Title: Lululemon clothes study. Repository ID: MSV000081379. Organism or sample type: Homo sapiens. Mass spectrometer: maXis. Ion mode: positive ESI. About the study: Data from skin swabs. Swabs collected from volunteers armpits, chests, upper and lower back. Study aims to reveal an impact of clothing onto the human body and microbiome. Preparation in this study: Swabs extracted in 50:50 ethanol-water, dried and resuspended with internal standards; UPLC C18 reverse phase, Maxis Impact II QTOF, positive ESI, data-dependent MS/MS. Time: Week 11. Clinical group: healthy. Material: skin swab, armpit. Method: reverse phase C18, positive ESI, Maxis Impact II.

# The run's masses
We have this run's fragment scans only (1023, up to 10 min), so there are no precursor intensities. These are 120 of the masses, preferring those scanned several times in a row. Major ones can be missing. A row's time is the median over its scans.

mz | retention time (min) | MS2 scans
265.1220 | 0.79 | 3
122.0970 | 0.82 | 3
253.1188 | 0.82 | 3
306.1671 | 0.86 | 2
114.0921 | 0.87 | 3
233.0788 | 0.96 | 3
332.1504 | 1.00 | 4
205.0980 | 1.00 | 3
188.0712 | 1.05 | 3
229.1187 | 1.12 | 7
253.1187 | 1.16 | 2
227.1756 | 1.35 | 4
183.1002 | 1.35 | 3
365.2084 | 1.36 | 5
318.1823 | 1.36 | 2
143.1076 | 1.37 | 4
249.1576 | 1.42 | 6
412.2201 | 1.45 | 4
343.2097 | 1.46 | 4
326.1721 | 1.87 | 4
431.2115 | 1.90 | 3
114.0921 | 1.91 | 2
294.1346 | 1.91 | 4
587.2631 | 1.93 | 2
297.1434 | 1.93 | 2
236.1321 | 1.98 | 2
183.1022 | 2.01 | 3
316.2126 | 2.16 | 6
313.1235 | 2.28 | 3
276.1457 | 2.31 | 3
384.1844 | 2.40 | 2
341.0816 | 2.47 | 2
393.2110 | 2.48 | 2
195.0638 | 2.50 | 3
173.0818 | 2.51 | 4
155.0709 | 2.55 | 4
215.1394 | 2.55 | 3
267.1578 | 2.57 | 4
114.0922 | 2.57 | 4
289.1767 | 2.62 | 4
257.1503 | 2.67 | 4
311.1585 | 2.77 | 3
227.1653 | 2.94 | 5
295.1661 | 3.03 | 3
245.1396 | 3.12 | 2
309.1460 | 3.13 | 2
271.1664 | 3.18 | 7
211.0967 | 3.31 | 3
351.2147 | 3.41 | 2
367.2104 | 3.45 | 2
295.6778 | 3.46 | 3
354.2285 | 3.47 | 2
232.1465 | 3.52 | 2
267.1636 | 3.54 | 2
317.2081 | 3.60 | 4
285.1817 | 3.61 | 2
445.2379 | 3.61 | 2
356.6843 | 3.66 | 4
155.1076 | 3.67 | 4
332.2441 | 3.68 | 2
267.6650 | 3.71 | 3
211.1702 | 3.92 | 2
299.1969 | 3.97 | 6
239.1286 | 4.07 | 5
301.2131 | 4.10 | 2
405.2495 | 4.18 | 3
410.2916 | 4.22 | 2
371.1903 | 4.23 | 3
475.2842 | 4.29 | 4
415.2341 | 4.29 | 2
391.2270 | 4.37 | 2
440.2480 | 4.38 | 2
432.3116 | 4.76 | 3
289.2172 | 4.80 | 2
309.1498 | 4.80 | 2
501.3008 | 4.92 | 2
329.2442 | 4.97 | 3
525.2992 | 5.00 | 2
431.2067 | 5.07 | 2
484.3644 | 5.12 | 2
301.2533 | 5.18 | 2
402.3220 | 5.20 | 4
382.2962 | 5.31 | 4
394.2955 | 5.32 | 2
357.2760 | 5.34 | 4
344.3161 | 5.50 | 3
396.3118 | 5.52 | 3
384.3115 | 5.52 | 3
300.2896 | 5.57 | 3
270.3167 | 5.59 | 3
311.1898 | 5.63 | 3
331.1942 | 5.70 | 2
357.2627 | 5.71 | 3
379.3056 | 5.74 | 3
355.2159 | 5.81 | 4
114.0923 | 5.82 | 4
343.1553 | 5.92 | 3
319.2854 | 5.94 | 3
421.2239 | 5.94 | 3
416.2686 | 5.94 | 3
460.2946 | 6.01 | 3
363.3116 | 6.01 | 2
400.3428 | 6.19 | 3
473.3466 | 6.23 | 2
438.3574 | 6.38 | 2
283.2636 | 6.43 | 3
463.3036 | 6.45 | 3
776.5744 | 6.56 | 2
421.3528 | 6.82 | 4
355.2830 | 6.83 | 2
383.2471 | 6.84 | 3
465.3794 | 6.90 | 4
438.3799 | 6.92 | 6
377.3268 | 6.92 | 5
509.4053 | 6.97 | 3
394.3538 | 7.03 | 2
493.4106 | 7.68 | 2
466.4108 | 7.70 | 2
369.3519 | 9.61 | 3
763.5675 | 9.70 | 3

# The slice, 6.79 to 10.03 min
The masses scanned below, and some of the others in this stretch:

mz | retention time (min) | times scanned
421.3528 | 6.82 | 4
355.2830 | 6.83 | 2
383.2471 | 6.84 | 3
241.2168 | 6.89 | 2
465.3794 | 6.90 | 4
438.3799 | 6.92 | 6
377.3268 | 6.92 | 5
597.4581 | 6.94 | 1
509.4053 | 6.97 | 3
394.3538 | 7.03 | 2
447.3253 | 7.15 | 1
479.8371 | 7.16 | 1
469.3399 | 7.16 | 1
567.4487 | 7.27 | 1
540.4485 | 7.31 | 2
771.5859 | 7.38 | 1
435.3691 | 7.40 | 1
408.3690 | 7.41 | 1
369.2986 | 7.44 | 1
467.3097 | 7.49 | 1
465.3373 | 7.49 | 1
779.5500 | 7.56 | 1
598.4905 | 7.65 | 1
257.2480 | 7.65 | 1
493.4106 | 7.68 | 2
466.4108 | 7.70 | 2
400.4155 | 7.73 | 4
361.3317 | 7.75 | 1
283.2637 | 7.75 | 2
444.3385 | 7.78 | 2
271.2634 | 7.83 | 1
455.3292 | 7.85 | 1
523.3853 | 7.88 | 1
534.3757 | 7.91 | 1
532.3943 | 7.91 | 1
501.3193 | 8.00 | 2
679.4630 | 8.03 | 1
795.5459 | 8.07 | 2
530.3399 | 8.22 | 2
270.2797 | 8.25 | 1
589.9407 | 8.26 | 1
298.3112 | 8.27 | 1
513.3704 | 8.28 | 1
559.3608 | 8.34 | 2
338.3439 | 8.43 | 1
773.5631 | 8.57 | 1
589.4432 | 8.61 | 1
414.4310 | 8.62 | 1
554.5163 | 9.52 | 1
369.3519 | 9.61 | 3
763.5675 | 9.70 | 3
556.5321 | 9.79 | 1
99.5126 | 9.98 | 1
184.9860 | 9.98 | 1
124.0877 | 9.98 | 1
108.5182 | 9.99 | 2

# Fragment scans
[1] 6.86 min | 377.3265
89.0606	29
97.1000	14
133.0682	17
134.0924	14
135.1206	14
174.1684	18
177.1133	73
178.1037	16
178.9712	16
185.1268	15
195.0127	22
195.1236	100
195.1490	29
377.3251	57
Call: Tentative composition C21H45O5+. A better scan would help confirm this.

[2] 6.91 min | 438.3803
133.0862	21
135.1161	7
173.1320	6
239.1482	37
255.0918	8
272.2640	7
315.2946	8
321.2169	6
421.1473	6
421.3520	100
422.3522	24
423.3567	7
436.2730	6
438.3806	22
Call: Tentative composition C23H52NO6+. This ion alone may not settle the call.
Peak formulas, by exact mass: 135.1161 = C10H15+; 173.1320 = C13H17+; 239.1482 = C10H23O6+; 421.3520 = C23H49O6+ (loss of NH3); 422.3522 = C22H48NO6+ (loss of CH4); 438.3806 = C23H52NO6+ (precursor)

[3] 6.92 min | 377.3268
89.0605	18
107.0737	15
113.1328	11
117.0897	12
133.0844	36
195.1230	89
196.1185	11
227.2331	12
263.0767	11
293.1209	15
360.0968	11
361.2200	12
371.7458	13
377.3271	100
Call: C21H45O5+; most likely C21H44O5 as [M+H]+. No structure assigned. Likely class: Organooxygen compounds.
Peak formulas, by exact mass: 113.1328 = C8H17+; 117.0897 = C6H13O2+; 195.1230 = C8H19O5+; 377.3271 = C21H45O5+ (precursor)
Candidates for C21H44O5 [M+H]+, with the chance of each: 2-[2-[2-(2-tridecoxyethoxy)ethoxy]ethoxy]ethanol, CCCCCCCCCCCCCOCCOCCOCCOCCO: 0.35; 1-[2-[2-[2-(2-hexoxyethoxy)ethoxy]ethoxy]ethoxy]heptane, CCCCCCCOCCOCCOCCOCCOCCCCCC: 0.08; 1-[2-[2-[2-(2-pentoxyethoxy)ethoxy]ethoxy]ethoxy]octane, CCCCCCCCOCCOCCOCCOCCOCCCCC: 0.07; 2-[2-[2-(2-tridecan-6-yloxyethoxy)ethoxy]ethoxy]ethanol, CCCCCCCC(CCCCC)OCCOCCOCCOCCO: 0.07; 2-[2-[2-(2-tridecan-7-yloxyethoxy)ethoxy]ethoxy]ethanol, CCCCCCC(CCCCCC)OCCOCCOCCOCCO: 0.06; other: 0.37

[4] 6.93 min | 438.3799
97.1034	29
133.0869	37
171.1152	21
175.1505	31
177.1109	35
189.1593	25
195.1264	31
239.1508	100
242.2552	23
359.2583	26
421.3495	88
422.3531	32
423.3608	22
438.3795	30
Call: The ion is C23H52NO6+. A better scan would help confirm this.

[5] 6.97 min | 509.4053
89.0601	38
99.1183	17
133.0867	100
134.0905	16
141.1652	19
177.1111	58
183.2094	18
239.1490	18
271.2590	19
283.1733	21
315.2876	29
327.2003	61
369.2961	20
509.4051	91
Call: Tentative composition C27H57O8+. Likely class: Organooxygen compounds.
Peak formulas, by exact mass: 99.1183 = C7H15+; 141.1652 = C10H21+; 183.2094 = C13H27+; 239.1490 = C10H23O6+; 283.1733 = C12H27O7+; 315.2876 = C19H39O3+; 327.2003 = C14H31O8+; 509.4051 = C27H57O8+ (precursor)
Candidates for C27H56O8 [M+H]+, with the chance of each: CCCCCCCCCCCCCOCCOCCOCCOCCOCCOCCOCCO: 0.05; CC(C)CCCCCCCCCCOCCOCCOCCOCCOCCOCCOCCO: 0.04; CCCCCCCCCCCCC(COCCOCCOCCOCCOCCOCCO)OC: 0.04; CCCCCCCC(CCCCC)OCCOCCOCCOCCOCCOCCOCCO: 0.03; other: 0.84

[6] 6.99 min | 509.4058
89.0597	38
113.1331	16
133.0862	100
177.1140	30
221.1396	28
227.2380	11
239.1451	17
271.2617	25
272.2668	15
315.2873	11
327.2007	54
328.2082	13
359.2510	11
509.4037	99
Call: C27H57O8+; most likely C27H56O8 as [M+H]+. No structure assigned. A better scan would help confirm this.
Peak formulas, by exact mass: 113.1331 = C8H17+; 227.2380 = C15H31O+; 271.2617 = C17H35O2+; 315.2873 = C19H39O3+; 327.2007 = C14H31O8+; 509.4037 = C27H57O8+ (precursor)
Candidates for C27H56O8 [M+H]+, with the chance of each: CCCCCCCCCCCCCOCCOCCOCCOCCOCCOCCOCCO: 0.22; CC(C)CCCCCCCCCCOCCOCCOCCOCCOCCOCCOCCO: 0.09; other: 0.69

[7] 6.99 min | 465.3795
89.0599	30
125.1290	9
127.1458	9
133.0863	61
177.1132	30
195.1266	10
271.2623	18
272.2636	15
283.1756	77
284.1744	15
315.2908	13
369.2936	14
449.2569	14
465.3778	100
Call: Tentative composition C25H53O7+. A better scan would help confirm this.
Peak formulas, by exact mass: 271.2623 = C17H35O2+; 283.1756 = C12H27O7+; 315.2908 = C19H39O3+; 465.3778 = C25H53O7+ (precursor)
Candidates for C25H52O7 [M+H]+, with the chance of each: CCCCCCCCCCCCCOCCOCCOCCOCCOCCOCCO: 0.27; CC(C)CCCCCCCCCCOCCOCCOCCOCCOCCOCCO: 0.04; CCCCCCCCC(CCCC)OCCOCCOCCOCCOCCOCCO: 0.03; CCCCCCCC(CCCCC)OCCOCCOCCOCCOCCOCCO: 0.03; CCCCCCCOCCOCCOCCOCCOCCOCCOCCCCCC: 0.03; other: 0.60

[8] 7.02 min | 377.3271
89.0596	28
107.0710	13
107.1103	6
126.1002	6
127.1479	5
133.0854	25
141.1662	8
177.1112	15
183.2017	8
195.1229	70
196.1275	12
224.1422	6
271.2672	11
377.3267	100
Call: C21H45O5+; most likely C21H44O5 as [M+H]+. No structure assigned. A better scan would help confirm this.
Peak formulas, by exact mass: 107.0710 = C4H11O3+; 127.1479 = C9H19+; 195.1229 = C8H19O5+; 377.3267 = C21H45O5+ (precursor)
Candidates for C21H44O5 [M+H]+, with the chance of each: 2-[2-[2-(2-tridecoxyethoxy)ethoxy]ethoxy]ethanol, CCCCCCCCCCCCCOCCOCCOCCOCCO: 0.30; 1-[2-[2-[2-(2-pentoxyethoxy)ethoxy]ethoxy]ethoxy]octane, CCCCCCCCOCCOCCOCCOCCOCCCCC: 0.06; 2-[2-[2-(2-tridecan-5-yloxyethoxy)ethoxy]ethoxy]ethanol, CCCCCCCCC(CCCC)OCCOCCOCCOCCO: 0.05; 1-[2-[2-[2-(2-hexoxyethoxy)ethoxy]ethoxy]ethoxy]heptane, CCCCCCCOCCOCCOCCOCCOCCCCCC: 0.05; 2-[2-[2-(2-tridecan-6-yloxyethoxy)ethoxy]ethoxy]ethanol, CCCCCCCC(CCCCC)OCCOCCOCCOCCO: 0.05; other: 0.49

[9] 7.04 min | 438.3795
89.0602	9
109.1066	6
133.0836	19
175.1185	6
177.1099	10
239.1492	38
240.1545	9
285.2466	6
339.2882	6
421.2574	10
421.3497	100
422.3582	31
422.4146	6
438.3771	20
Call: Tentative composition C23H52NO6+. This ion alone may not settle the call.
Peak formulas, by exact mass: 239.1492 = C10H23O6+; 339.2882 = C21H39O3+; 421.3497 = C23H49O6+ (loss of NH3); 438.3771 = C23H52NO6+ (precursor)

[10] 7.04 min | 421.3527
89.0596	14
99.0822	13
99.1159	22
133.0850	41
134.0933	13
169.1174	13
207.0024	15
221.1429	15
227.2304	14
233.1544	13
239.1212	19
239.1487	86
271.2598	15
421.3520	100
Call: Tentative composition C23H49O6+. Possibly formed in the source.

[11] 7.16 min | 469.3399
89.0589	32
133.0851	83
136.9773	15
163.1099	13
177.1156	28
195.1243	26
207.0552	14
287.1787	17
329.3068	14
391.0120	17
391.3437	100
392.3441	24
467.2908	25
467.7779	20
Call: Low-mass fragments fit 89.0589 C4H9O2+. Often a marker: 89.0589 (polyethylene glycol unit); isomers are possible.

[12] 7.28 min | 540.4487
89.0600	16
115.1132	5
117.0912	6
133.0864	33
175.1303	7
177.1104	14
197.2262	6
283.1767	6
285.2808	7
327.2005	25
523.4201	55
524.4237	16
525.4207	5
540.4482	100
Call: [M+NH4]+ of C28H58O8; a weak lead is CCCCCCCCCCCCCCOCCOCCOCCOCCOCCOCCOCCO or something close to it.
Peak formulas, by exact mass: 115.1132 = C7H15O+; 117.0912 = C6H13O2+; 197.2262 = C14H29+; 283.1767 = C12H27O7+; 285.2808 = C18H37O2+; 327.2005 = C14H31O8+; 523.4201 = C28H59O8+ (loss of NH3); 540.4482 = C28H62NO8+ (precursor)

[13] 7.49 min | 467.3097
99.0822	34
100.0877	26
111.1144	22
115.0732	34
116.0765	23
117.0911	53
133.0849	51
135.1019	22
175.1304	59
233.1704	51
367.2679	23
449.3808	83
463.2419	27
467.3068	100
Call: Low-mass fragments fit 99.0822 C6H11O+.

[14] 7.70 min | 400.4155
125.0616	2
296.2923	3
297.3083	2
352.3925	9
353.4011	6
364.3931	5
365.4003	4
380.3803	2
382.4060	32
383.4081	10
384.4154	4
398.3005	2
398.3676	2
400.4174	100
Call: Tentative composition C25H54NO2+.
Peak formulas, by exact mass: 352.3925 = C24H50N+ (loss of CH4O2); 364.3931 = C25H50N+ (loss of 2 H2O); 382.4060 = C25H52NO+ (loss of H2O); 400.4174 = C25H54NO2+ (precursor)

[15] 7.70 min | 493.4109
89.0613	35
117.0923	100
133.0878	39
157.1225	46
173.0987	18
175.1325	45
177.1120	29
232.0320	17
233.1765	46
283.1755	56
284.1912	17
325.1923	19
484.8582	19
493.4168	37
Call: The ion is C27H57O7+. A better scan would help confirm this.

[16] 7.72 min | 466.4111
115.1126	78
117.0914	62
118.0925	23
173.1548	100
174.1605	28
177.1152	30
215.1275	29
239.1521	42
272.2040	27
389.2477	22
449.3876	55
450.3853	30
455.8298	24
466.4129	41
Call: Tentative composition C25H56NO6+. This ion alone may not settle the call.

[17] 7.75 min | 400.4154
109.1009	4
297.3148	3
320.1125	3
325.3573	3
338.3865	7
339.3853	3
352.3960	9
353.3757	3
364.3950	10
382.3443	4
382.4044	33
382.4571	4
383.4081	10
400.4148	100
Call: Tentative composition C25H54NO2+.
Peak formulas, by exact mass: 109.1009 = C8H13+; 297.3148 = C20H41O+; 352.3960 = C24H50N+ (loss of CH4O2); 353.3757 = C24H49O+ (loss of CH5NO); 364.3950 = C25H50N+ (loss of 2 H2O); 382.4044 = C25H52NO+ (loss of H2O); 400.4148 = C25H54NO2+ (precursor)

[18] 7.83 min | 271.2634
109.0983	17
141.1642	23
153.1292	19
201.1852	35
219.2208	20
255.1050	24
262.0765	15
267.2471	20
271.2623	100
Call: C17H35O2+; most likely C17H34O2 as [M+H]+. No structure assigned.

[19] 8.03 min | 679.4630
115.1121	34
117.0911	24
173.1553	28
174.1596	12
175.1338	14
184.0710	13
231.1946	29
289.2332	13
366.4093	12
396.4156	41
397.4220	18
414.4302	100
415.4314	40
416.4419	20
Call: Tentative composition C33H68NaO12+. This ion alone may not settle the call.
Peak formulas, by exact mass: 115.1121 = C7H15O+; 117.0911 = C6H13O2+; 173.1553 = C10H21O2+; 175.1338 = C9H19O3+; 231.1946 = C13H27O3+

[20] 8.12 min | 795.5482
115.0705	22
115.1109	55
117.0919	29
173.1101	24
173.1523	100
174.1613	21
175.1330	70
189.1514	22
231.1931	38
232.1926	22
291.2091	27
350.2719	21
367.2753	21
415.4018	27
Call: Tentative composition C39H80NaO14+. A better scan would help confirm this.
Peak formulas, by exact mass: 115.1109 = C7H15O+; 117.0919 = C6H13O2+; 173.1523 = C10H21O2+; 175.1330 = C9H19O3+; 231.1931 = C13H27O3+
Candidates for C39H80O14 [M+Na]+, with the chance of each: CC(O)COC(C)COC(C)COC(C)COC(C)COC(C)COC(C)COC(C)COC(C)COC(C)COC(C)COC(C)COC(C)CO: 0.32; other: 0.68

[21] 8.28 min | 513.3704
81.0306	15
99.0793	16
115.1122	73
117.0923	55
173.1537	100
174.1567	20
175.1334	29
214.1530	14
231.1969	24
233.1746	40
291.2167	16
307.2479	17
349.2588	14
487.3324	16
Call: Ranked ion formulas (unconfirmed): C31H49N2O4+ 0.09.

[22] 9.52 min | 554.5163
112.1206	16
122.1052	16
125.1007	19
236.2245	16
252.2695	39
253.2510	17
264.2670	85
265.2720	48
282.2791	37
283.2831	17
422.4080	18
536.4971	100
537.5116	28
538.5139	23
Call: Tentative composition C34H68NO4+. Some main peaks are unassigned, so the spectrum may be mixed.

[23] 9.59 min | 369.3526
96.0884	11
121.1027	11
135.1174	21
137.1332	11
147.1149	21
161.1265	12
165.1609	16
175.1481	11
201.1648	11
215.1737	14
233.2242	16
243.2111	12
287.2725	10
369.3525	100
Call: [M+H-H2O]+ of C27H46O; a weak lead is Cholesterol, CC(C)CCCC(C)C1CCC2C3CC=C4CC(O)CCC4(C)C3CCC12C or something close to it.

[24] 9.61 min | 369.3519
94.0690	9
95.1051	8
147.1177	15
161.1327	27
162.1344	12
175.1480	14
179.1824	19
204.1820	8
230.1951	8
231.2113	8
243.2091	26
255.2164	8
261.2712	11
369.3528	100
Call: The ion is C27H45+.

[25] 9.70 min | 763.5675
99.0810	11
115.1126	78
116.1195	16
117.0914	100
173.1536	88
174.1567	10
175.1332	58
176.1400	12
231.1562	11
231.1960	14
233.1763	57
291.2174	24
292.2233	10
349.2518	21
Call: Low-mass fragments fit 116.1195 C5H14N3+.

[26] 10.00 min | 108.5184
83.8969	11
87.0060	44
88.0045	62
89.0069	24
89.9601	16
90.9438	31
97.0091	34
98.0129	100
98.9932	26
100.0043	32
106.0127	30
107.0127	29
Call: Unassigned.

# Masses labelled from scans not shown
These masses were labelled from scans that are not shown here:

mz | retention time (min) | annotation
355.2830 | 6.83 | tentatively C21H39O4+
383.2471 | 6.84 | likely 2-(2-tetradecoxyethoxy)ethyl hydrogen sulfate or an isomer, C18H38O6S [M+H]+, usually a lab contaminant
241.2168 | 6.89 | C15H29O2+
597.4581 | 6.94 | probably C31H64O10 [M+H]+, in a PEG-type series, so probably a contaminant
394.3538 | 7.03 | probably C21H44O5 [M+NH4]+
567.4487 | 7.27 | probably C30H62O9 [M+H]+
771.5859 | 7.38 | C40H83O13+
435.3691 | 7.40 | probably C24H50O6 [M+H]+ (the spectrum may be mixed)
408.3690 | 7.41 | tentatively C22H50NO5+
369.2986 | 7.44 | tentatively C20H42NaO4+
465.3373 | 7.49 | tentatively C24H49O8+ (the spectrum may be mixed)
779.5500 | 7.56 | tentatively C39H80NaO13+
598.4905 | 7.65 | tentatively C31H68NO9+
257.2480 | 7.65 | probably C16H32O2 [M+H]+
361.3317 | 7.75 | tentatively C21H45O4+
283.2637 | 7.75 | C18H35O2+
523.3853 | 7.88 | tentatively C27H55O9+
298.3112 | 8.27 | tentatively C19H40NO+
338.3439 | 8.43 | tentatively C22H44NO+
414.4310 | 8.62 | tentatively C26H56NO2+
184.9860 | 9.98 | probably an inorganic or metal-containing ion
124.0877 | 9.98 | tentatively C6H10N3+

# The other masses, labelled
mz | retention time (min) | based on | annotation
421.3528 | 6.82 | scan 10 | tentatively C23H49O6+, in a PEG-type series, so probably a contaminant
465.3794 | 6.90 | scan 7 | tentatively C25H53O7+, in a PEG-type series, so probably a contaminant
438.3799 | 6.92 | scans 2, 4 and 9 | tentatively C23H52NO6+
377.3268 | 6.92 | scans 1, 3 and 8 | probably C21H44O5 [M+H]+, in a PEG-type series, so probably a contaminant
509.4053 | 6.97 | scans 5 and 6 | probably C27H56O8 [M+H]+, in a PEG-type series, so probably a contaminant
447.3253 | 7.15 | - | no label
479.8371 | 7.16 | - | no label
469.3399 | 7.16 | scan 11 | no label
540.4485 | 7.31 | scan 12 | tentatively CCCCCCCCCCCCCCOCCOCCOCCOCCOCCOCCOCCO or an isomer, C28H58O8 [M+NH4]+, usually a lab contaminant
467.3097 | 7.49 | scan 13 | no label
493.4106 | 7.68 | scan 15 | probably C27H57O7+
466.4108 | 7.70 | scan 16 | tentatively C25H56NO6+
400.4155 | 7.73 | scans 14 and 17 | tentatively C25H54NO2+
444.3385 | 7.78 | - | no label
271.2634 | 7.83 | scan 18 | probably C17H34O2 [M+H]+
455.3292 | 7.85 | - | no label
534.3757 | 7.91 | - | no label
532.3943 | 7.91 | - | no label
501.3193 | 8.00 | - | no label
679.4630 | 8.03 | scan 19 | tentatively C33H68NaO12+
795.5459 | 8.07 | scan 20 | tentatively C39H80NaO14+
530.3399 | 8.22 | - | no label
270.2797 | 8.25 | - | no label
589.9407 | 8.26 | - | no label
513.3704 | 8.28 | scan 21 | no label
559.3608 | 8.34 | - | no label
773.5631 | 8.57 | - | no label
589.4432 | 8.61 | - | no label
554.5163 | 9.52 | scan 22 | tentatively C34H68NO4+ (the spectrum may be mixed)
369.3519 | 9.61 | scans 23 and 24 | tentatively Cholesterol or an isomer, C27H46O [M+H-H2O]+
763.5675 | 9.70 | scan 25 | no label
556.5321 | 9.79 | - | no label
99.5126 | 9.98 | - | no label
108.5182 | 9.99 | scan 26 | no label